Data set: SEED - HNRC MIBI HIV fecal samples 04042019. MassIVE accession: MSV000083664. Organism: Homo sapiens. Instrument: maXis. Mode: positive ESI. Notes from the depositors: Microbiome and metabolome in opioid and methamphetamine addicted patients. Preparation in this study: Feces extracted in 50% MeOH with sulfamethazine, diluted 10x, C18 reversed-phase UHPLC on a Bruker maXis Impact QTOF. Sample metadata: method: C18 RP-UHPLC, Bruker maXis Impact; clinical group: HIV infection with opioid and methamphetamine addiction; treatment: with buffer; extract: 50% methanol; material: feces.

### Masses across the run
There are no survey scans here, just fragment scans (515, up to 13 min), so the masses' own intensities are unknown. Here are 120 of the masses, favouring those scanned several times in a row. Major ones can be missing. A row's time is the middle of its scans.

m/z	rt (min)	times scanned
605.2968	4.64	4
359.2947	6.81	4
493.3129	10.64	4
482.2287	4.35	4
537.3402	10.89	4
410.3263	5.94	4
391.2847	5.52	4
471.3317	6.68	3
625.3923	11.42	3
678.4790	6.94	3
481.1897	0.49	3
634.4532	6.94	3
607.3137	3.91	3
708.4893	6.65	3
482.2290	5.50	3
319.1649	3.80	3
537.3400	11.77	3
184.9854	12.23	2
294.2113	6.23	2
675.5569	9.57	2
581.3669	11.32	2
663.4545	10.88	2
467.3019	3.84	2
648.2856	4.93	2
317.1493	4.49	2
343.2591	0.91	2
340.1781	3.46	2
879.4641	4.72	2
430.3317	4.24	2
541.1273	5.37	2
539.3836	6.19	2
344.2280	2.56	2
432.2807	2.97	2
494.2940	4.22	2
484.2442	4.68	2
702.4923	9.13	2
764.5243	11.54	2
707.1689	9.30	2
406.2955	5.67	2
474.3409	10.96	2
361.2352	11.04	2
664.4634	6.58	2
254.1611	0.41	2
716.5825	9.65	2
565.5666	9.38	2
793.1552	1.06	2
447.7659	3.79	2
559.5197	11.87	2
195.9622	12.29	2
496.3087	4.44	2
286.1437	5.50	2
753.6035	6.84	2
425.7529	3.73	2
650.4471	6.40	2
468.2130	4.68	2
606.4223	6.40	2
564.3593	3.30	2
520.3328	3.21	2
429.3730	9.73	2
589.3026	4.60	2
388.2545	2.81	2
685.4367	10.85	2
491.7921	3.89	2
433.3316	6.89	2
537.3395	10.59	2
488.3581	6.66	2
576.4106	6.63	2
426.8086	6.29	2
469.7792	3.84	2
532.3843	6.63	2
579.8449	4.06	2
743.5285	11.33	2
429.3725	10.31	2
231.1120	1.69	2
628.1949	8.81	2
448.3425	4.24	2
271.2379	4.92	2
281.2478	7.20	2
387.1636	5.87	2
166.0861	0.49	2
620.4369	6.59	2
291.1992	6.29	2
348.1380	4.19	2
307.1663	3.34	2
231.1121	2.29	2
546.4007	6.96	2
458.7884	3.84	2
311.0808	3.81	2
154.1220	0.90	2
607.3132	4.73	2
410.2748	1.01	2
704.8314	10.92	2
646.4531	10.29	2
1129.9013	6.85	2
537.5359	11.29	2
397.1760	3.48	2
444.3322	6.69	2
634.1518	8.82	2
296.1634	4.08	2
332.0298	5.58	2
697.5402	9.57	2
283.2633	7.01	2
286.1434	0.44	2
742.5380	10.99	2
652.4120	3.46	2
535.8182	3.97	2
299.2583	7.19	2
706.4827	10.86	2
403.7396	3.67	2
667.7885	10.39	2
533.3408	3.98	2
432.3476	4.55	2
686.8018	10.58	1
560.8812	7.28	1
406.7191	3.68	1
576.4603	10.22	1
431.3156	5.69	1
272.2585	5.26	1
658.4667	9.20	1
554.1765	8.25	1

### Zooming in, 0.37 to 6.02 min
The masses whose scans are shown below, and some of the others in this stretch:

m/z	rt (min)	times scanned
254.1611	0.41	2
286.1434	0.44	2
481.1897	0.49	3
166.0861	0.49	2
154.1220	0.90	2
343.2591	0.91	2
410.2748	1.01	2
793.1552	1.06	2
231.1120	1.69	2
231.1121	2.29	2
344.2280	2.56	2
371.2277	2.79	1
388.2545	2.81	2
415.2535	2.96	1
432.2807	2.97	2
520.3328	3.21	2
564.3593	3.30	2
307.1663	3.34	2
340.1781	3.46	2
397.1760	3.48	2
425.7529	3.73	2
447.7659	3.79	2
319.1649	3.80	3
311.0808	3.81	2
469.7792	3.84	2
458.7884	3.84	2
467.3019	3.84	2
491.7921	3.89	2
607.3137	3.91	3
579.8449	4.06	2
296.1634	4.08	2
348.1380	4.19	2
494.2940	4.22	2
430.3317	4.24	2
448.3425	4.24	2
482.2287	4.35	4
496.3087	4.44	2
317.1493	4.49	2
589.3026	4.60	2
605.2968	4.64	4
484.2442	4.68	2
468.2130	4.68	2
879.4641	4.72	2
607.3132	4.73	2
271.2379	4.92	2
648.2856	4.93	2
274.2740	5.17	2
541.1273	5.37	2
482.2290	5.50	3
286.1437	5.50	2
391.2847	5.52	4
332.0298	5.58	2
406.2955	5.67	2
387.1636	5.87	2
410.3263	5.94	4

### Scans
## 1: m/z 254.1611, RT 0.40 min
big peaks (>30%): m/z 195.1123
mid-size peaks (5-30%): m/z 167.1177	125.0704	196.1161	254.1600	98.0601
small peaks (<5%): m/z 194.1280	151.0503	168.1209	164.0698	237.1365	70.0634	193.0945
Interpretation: [M+H]+ of C11H19N5O2; a weak lead is Verpacamide A, NC(N)=NCCCC1NC(=O)C2CCCN2C1=O or something close to it.
Peak formulas, by exact mass:
98.0601 = C5H8NO+
125.0704 = C6H9N2O+
167.1177 = C9H15N2O+ loss of C2H5N3O
195.1123 = C10H15N2O2+ loss of CH5N3
254.1600 = precursor

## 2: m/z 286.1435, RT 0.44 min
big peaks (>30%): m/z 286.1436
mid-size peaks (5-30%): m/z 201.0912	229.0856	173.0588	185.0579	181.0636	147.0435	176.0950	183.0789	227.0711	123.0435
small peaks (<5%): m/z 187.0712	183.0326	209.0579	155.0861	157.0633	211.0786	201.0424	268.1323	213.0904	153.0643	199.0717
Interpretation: Ion C17H20NO3+, likely [M+H]+ of C17H19NO3; structure open.
Peak formulas, by exact mass:
123.0435 = C7H7O2+
147.0435 = C9H7O2+
157.0633 = C11H9O+
173.0588 = C11H9O2+
181.0636 = C13H9O+
183.0789 = C13H11O+
201.0912 = C13H13O2+ loss of C4H7NO
213.0904 = C14H13O2+ loss of C3H7NO
229.0856 = C14H13O3+ loss of C3H7N
268.1323 = C17H18NO2+ loss of H2O
286.1436 = precursor
Candidates for C17H19NO3 [M+H]+, with the chance of each:
CN1CCC23c4c5ccc(O)c4CC1C2C=CC(O)C3O5, p=17%
CN1CCC23c4c5ccc(O)c4OC2C=CC(O)C3C1C5, p=10%
COc1ccc2c3c1OC1C(O)C=CC4C(C2)N(C)CC341, p=6%
hydromorphone, CN1CCC23c4c5ccc(O)c4OC2C(=O)CCC3C1C5, p=4%
none of these, p=63%

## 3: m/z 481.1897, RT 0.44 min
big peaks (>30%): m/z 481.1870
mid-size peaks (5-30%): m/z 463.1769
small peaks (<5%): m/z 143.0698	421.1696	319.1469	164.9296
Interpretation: Ion C18H34NaO13+, likely [M+Na]+ of C18H34O13; structure open. A better scan would help confirm this.
Peak formulas, by exact mass:
143.0698 = C7H11O3+
421.1696 = C18H29O11+
463.1769 = C18H32NaO12+ loss of H2O
481.1870 = precursor

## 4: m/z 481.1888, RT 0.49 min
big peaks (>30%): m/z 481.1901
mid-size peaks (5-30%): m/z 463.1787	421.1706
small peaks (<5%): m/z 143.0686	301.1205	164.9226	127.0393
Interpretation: Composition C18H34NaO13+; not identified further. A better scan would help confirm this.

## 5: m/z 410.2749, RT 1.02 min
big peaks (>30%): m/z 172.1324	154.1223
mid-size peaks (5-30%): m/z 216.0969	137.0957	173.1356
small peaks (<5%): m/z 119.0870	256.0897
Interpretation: Formula candidates: C19H40NO8+, score 0.66. Under C19H40NO8+: assigned product ions: 172.1324 C9H18NO2+, 154.1223 C9H16NO+, 137.0957 C9H13O+.

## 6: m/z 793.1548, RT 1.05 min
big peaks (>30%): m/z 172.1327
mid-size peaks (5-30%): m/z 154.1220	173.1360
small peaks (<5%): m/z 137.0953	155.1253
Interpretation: Fragments with one fitting formula: 172.1327 C9H18NO2+, 154.1220 C9H16NO+.

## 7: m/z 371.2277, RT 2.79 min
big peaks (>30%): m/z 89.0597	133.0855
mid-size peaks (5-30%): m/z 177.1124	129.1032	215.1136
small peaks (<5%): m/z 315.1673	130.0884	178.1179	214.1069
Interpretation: Best structure, with high confidence: Octaethylene glycol, OCCOCCOCCOCCOCCOCCOCCOCCO (C16H34O9, [M+H]+). Class: Organooxygen compounds.
Peak formulas, by exact mass:
89.0597 = C4H9O2+ from *CCOCCO
133.0855 = C6H13O3+ from *CCOCCOCCO
177.1124 = C8H17O4+ from *CCOCCOCCOCCO
Candidates for C16H34O9 [M+H]+, with the chance of each:
Octaethylene glycol, OCCOCCOCCOCCOCCOCCOCCOCCO, p=90%
none of these, p=10%

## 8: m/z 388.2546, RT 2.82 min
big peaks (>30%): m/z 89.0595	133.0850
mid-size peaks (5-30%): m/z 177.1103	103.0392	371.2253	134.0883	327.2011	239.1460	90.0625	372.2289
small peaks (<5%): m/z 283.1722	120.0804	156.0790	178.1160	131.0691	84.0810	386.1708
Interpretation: Comes out with scan 7, and the two masses fit one molecule, C16H34O9, as [M+H]+ there and [M+NH4]+ here. Likely Octaethylene glycol, OCCOCCOCCOCCOCCOCCOCCOCCO (C16H34O9, [M+NH4]+). Class: Organooxygen compounds.
Peak formulas, by exact mass:
89.0595 = C4H9O2+ from *CCOCCO
103.0392 = C4H7O3+
133.0850 = C6H13O3+ from *CCOCCOCCO
327.2011 = C14H31O8+ from *OCCOCCOCCOCCOCCOCCOCCO
371.2253 = C16H35O9+ loss of NH3
Candidates for C16H34O9 [M+NH4]+, with the chance of each:
Octaethylene glycol, OCCOCCOCCOCCOCCOCCOCCOCCO, p=88%
none of these, p=12%

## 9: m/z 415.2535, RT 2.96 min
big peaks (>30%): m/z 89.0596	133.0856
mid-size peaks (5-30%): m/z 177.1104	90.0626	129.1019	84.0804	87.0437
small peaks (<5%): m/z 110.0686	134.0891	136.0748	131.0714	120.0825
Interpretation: Likely Nonaethylene glycol, OCCOCCOCCOCCOCCOCCOCCOCCOCCO (C18H38O10, [M+H]+). A better scan would help confirm this.
Peak formulas, by exact mass:
87.0437 = C4H7O2+
89.0596 = C4H9O2+ from *CCOCCO
133.0856 = C6H13O3+ from *CCOCCOCCO
Candidates for C18H38O10 [M+H]+, with the chance of each:
Nonaethylene glycol, OCCOCCOCCOCCOCCOCCOCCOCCOCCO, p=90%
none of these, p=10%

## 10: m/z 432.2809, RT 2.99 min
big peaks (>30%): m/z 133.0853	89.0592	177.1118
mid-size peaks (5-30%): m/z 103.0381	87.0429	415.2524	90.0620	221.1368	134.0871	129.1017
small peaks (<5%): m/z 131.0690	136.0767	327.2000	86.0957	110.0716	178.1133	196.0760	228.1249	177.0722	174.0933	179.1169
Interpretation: Appears at about the same time as scan 9, and together they fit one molecule, C18H38O10, as [M+H]+ there and [M+NH4]+ here. Likely Nonaethylene glycol, OCCOCCOCCOCCOCCOCCOCCOCCOCCO (C18H38O10, [M+NH4]+).
Peak formulas, by exact mass:
87.0429 = C4H7O2+
89.0592 = C4H9O2+ from *CCOCCO
103.0381 = C4H7O3+
131.0690 = C6H11O3+
133.0853 = C6H13O3+ from *CCOCCOCCO
177.1118 = C8H17O4+ from *CCOCCOCCOCCO
221.1368 = C10H21O5+ from *CCOCCOCCOCCOCCO
327.2000 = C14H31O8+ from *OCCOCCOCCOCCOCCOCCOCCO
415.2524 = C18H39O10+ loss of NH3
Candidates for C18H38O10 [M+NH4]+, with the chance of each:
Nonaethylene glycol, OCCOCCOCCOCCOCCOCCOCCOCCOCCO, p=86%
none of these, p=14%

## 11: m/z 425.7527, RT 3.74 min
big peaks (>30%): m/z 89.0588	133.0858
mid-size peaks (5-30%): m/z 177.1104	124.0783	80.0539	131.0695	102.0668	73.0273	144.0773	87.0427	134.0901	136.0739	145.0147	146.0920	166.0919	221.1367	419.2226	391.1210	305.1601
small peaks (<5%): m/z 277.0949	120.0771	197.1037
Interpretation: Fragments with one fitting formula: 146.0920 C5H12N3O2+, 133.0858 C6H13O3+, 131.0695 C6H11O3+, 89.0588 C4H9O2+.

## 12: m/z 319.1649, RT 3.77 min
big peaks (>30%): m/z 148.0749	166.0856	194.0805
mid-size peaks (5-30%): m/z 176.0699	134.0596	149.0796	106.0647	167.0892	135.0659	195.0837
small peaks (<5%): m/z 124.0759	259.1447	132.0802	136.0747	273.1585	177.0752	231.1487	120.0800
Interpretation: Ion C17H23N2O4+, likely [M+H]+ of C17H22N2O4; structure open.
Peak formulas, by exact mass:
106.0647 = C7H8N+
124.0759 = C7H10NO+
132.0802 = C9H10N+
134.0596 = C8H8NO+
148.0749 = C9H10NO+
166.0856 = C9H12NO2+
176.0699 = C10H10NO2+
194.0805 = C10H12NO3+

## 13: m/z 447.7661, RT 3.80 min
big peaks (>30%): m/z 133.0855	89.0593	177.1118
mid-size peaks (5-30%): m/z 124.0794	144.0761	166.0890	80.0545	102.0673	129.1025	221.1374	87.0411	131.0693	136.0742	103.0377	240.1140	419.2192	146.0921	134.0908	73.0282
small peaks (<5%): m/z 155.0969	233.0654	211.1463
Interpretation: Fragments with one fitting formula: 146.0921 C5H12N3O2+, 144.0761 C5H10N3O2+, 133.0855 C6H13O3+, 89.0593 C4H9O2+, 73.0282 C3H5O2+.

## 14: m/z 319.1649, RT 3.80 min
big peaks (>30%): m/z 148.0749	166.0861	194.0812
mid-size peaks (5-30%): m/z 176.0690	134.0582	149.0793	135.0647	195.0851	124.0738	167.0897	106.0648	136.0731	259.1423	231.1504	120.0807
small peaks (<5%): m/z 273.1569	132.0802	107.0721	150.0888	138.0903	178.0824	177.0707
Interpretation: Ion C17H23N2O4+, likely [M+H]+ of C17H22N2O4; structure open.
Peak formulas, by exact mass:
106.0648 = C7H8N+
120.0807 = C8H10N+
135.0647 = C5H11O4+
148.0749 = C9H10NO+
166.0861 = C9H12NO2+
176.0690 = C10H10NO2+
194.0812 = C10H12NO3+
259.1423 = C15H19N2O2+ loss of C2H4O2

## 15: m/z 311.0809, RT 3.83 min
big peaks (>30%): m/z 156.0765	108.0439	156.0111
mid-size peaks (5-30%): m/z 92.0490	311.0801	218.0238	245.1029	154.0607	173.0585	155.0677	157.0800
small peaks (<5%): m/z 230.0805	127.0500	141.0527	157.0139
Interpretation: Likely Sulfadimethoxine, COc1cc(NS(=O)(=O)c2ccc(N)cc2)nc(OC)n1 (C12H14N4O4S, [M+H]+). Class: Benzene and substituted derivatives.
Peak formulas, by exact mass:
92.0490 = C6H6N+ from *c1ccc(N)cc1
108.0439 = C6H6NO+
154.0607 = C6H8N3O2+ from *Nc1cc(OC)nc(OC)n1
156.0111 = C6H6NO2S+ from *S(=O)(=O)c1ccc(N)cc1
156.0765 = C6H10N3O2+ from *Nc1cc(OC)nc(OC)n1
245.1029 = C12H13N4O2+ loss of H2O2S
311.0801 = precursor
Candidates for C12H14N4O4S [M+H]+, with the chance of each:
Sulfadimethoxine, COc1cc(NS(=O)(=O)c2ccc(N)cc2)nc(OC)n1, p=79%
sulphamoprine, COc1cc(OC)nc(NS(=O)(=O)c2ccc(N)cc2)n1, p=9%
Sulfadoxine, COc1ncnc(NS(=O)(=O)c2ccc(N)cc2)c1OC, p=5%
none of these, p=7%

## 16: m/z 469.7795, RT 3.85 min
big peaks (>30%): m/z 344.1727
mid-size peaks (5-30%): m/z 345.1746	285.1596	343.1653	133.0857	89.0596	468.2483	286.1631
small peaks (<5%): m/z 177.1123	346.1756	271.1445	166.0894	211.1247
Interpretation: Fragments with one fitting formula: 133.0857 C6H13O3+, 89.0596 C4H9O2+.

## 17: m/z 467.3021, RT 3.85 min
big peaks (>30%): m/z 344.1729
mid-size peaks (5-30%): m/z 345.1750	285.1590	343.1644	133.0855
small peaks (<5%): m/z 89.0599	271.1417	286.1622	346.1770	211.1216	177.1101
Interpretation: Tentative composition C27H39N4O3+. A better scan would help confirm this. Much of the strong signal is not assigned to this ion.

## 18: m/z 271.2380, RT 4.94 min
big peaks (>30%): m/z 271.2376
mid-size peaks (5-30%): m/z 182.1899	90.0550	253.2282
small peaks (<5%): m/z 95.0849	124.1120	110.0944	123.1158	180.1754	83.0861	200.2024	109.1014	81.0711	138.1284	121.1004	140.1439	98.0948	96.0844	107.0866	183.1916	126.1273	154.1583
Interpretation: Tentative composition C15H31N2O2+.
Peak formulas, by exact mass:
83.0861 = C6H11+
90.0550 = C3H8NO2+
95.0849 = C7H11+
109.1014 = C8H13+
121.1004 = C9H13+
123.1158 = C9H15+
124.1120 = C8H14N+
126.1273 = C8H16N+
154.1583 = C10H20N+
182.1899 = C12H24N+ loss of C3H7NO2
271.2376 = precursor

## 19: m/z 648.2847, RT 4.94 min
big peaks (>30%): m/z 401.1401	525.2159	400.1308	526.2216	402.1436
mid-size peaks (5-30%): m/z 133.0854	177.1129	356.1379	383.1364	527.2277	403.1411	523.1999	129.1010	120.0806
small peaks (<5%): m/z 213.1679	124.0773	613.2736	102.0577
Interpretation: Fragments with one fitting formula: 133.0854 C6H13O3+, 120.0806 C8H10N+.

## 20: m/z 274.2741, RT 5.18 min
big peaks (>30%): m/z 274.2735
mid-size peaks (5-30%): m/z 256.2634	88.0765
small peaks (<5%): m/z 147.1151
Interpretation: Composition C16H36NO2+; not identified further.
Peak formulas, by exact mass:
256.2634 = C16H34NO+ loss of H2O
274.2735 = precursor

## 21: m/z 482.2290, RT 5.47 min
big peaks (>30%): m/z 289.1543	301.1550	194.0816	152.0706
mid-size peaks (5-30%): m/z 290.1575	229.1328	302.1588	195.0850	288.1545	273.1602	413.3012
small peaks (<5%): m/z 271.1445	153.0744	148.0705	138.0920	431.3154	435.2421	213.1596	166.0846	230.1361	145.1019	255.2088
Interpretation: Ion C26H32N3O6+, likely [M+H]+ of C26H31N3O6; structure open.
Peak formulas, by exact mass:
152.0706 = C8H10NO2+
229.1328 = C14H17N2O+
288.1545 = C12H22N3O5+
289.1543 = C16H21N2O3+

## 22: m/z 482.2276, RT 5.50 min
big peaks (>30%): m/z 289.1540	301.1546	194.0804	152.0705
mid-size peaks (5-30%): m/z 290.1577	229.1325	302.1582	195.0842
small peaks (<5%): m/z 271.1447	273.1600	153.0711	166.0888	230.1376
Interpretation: Ion C26H32N3O6+, likely [M+H]+ of C26H31N3O6; structure open.
Peak formulas, by exact mass:
152.0705 = C8H10NO2+
194.0804 = C10H12NO3+
229.1325 = C14H17N2O+
289.1540 = C16H21N2O3+
301.1546 = C17H21N2O3+

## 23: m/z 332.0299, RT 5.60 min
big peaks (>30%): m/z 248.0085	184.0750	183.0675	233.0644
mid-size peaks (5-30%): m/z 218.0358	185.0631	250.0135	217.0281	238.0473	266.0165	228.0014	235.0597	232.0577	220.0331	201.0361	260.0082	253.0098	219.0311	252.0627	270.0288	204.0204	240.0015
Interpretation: Precursor loses HPO3 to 252.0627. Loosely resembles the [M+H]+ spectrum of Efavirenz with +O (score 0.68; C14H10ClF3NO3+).

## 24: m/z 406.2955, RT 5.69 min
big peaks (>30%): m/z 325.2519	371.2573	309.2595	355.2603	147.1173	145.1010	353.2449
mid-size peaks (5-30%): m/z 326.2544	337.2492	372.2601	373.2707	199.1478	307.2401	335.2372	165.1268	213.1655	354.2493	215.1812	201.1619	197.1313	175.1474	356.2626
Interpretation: Ion C24H40NO4+, likely [M+NH4]+ of C24H36O4; structure open.

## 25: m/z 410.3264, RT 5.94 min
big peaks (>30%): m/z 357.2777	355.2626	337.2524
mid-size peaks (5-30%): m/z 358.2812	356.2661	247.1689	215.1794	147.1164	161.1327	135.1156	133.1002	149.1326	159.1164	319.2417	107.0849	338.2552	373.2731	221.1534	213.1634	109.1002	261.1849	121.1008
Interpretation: [M+NH4]+ of C24H40O4; probably Deoxycholic acid, CC(CCC(=O)O)C1CCC2C3CCC4CC(O)CCC4(C)C3CC(O)C12C or a near isomer. Class: Steroids and steroid derivatives.
Peak formulas, by exact mass:
107.0849 = C8H11+
109.1002 = C8H13+
121.1008 = C9H13+
133.1002 = C10H13+
135.1156 = C10H15+
147.1164 = C11H15+
149.1326 = C11H17+
159.1164 = C12H15+
161.1327 = C12H17+
213.1634 = C16H21+
215.1794 = C16H23+
221.1534 = C14H21O2+
357.2777 = C24H37O2+ loss of 2 H2O + NH3
Candidates for C24H40O4 [M+NH4]+, with the chance of each:
Deoxycholic acid, CC(CCC(=O)O)C1CCC2C3CCC4CC(O)CCC4(C)C3CC(O)C12C, p=15%
Hyodeoxycholic acid, CC(CCC(=O)O)C1CCC2C3CC(O)C4CC(O)CCC4(C)C3CCC12C, p=11%
ChenoDeoxyCholic acid, CC(CCC(=O)O)C1CCC2C3C(O)CC4CC(O)CCC4(C)C3CCC12C, p=7%
CC1CCC2(C)C(C1)CC(O)C1C3CCC(C(C)CCC(=O)O)C3C(O)CC12, p=6%
CC(CCC(=O)O)C1CCC2C3CCC4CC(O)CCC4(C)C3C(O)CC12C, p=4%
none of these, p=57%

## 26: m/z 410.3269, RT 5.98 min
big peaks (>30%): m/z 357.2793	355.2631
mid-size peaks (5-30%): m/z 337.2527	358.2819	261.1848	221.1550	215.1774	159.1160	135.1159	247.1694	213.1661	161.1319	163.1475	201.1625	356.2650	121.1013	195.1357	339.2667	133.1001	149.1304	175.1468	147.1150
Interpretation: Composition C24H44NO4+; not identified further.

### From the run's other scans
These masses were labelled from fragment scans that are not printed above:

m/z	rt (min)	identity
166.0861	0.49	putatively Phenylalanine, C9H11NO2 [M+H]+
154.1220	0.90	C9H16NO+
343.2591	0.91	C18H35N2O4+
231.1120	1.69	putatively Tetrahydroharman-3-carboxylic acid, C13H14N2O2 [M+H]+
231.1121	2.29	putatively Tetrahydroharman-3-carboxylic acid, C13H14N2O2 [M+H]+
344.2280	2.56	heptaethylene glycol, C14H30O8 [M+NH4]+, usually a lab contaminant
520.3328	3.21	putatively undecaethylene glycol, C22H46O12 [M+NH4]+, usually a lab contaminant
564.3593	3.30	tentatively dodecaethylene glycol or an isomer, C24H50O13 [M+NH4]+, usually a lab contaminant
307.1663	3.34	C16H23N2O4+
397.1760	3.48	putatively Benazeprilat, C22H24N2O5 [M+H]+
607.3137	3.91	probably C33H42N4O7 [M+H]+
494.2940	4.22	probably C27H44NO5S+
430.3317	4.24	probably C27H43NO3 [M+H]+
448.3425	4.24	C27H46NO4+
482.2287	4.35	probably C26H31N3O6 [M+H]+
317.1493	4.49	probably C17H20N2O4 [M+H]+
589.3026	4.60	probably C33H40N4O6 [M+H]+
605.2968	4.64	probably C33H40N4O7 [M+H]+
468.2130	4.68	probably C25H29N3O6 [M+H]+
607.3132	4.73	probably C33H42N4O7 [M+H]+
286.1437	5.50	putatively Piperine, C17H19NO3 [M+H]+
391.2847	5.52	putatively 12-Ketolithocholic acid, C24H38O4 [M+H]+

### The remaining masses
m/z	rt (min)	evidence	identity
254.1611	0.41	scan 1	tentatively Verpacamide A or an isomer, C11H19N5O2 [M+H]+
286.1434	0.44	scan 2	probably C17H19NO3 [M+H]+
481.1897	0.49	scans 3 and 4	probably C18H34O13 [M+Na]+
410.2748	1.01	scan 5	no label
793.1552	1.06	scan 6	no label
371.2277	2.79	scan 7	Octaethylene glycol, C16H34O9 [M+H]+, usually a lab contaminant
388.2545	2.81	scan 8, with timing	probably [M+NH4]+ of the molecule that gives 371.2277 (Octaethylene glycol), usually a lab contaminant
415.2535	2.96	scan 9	likely Nonaethylene glycol, C18H38O10 [M+H]+, usually a lab contaminant
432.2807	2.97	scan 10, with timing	probably [M+NH4]+ of the molecule that gives 415.2535 (likely Nonaethylene glycol), usually a lab contaminant
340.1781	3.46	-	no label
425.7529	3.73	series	probably an ethoxylated polymer, in a series 44.026 Da apart in neutral mass
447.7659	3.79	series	probably an ethoxylated polymer, in a series 44.026 Da apart in neutral mass
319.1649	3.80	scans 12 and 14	probably C17H22N2O4 [M+H]+
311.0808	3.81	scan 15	likely Sulfadimethoxine, C12H14N4O4S [M+H]+, often an added standard
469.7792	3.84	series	probably an ethoxylated polymer, in a series 44.026 Da apart in neutral mass
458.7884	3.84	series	probably an ethoxylated polymer, in a series 44.026 Da apart in neutral mass
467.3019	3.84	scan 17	tentatively C27H39N4O3+ (the spectrum may be mixed)
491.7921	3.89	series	probably an ethoxylated polymer, in a series 44.026 Da apart in neutral mass
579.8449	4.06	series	probably an ethoxylated polymer, in a series 44.026 Da apart in neutral mass
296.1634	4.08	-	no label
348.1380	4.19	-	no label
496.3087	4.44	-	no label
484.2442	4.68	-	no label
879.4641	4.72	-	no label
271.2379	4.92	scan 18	tentatively C15H31N2O2+
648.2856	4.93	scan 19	no label
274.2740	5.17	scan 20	C16H36NO2+
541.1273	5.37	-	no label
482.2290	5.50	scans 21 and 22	probably C26H31N3O6 [M+H]+
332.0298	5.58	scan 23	no label
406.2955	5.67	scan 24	probably C24H36O4 [M+NH4]+
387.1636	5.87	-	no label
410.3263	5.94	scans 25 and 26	likely Deoxycholic acid or an isomer, C24H40O4 [M+NH4]+

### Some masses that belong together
- At 2.79 min, 2 masses probably come from one molecule, Octaethylene glycol (C16H34O9), usually a lab contaminant: 371.2277 [M+H]+ and 388.2545 [M+NH4]+.
- At 2.96 min, 2 masses probably come from one molecule, likely Nonaethylene glycol (C18H38O10), usually a lab contaminant: 415.2535 [M+H]+ and 432.2807 [M+NH4]+.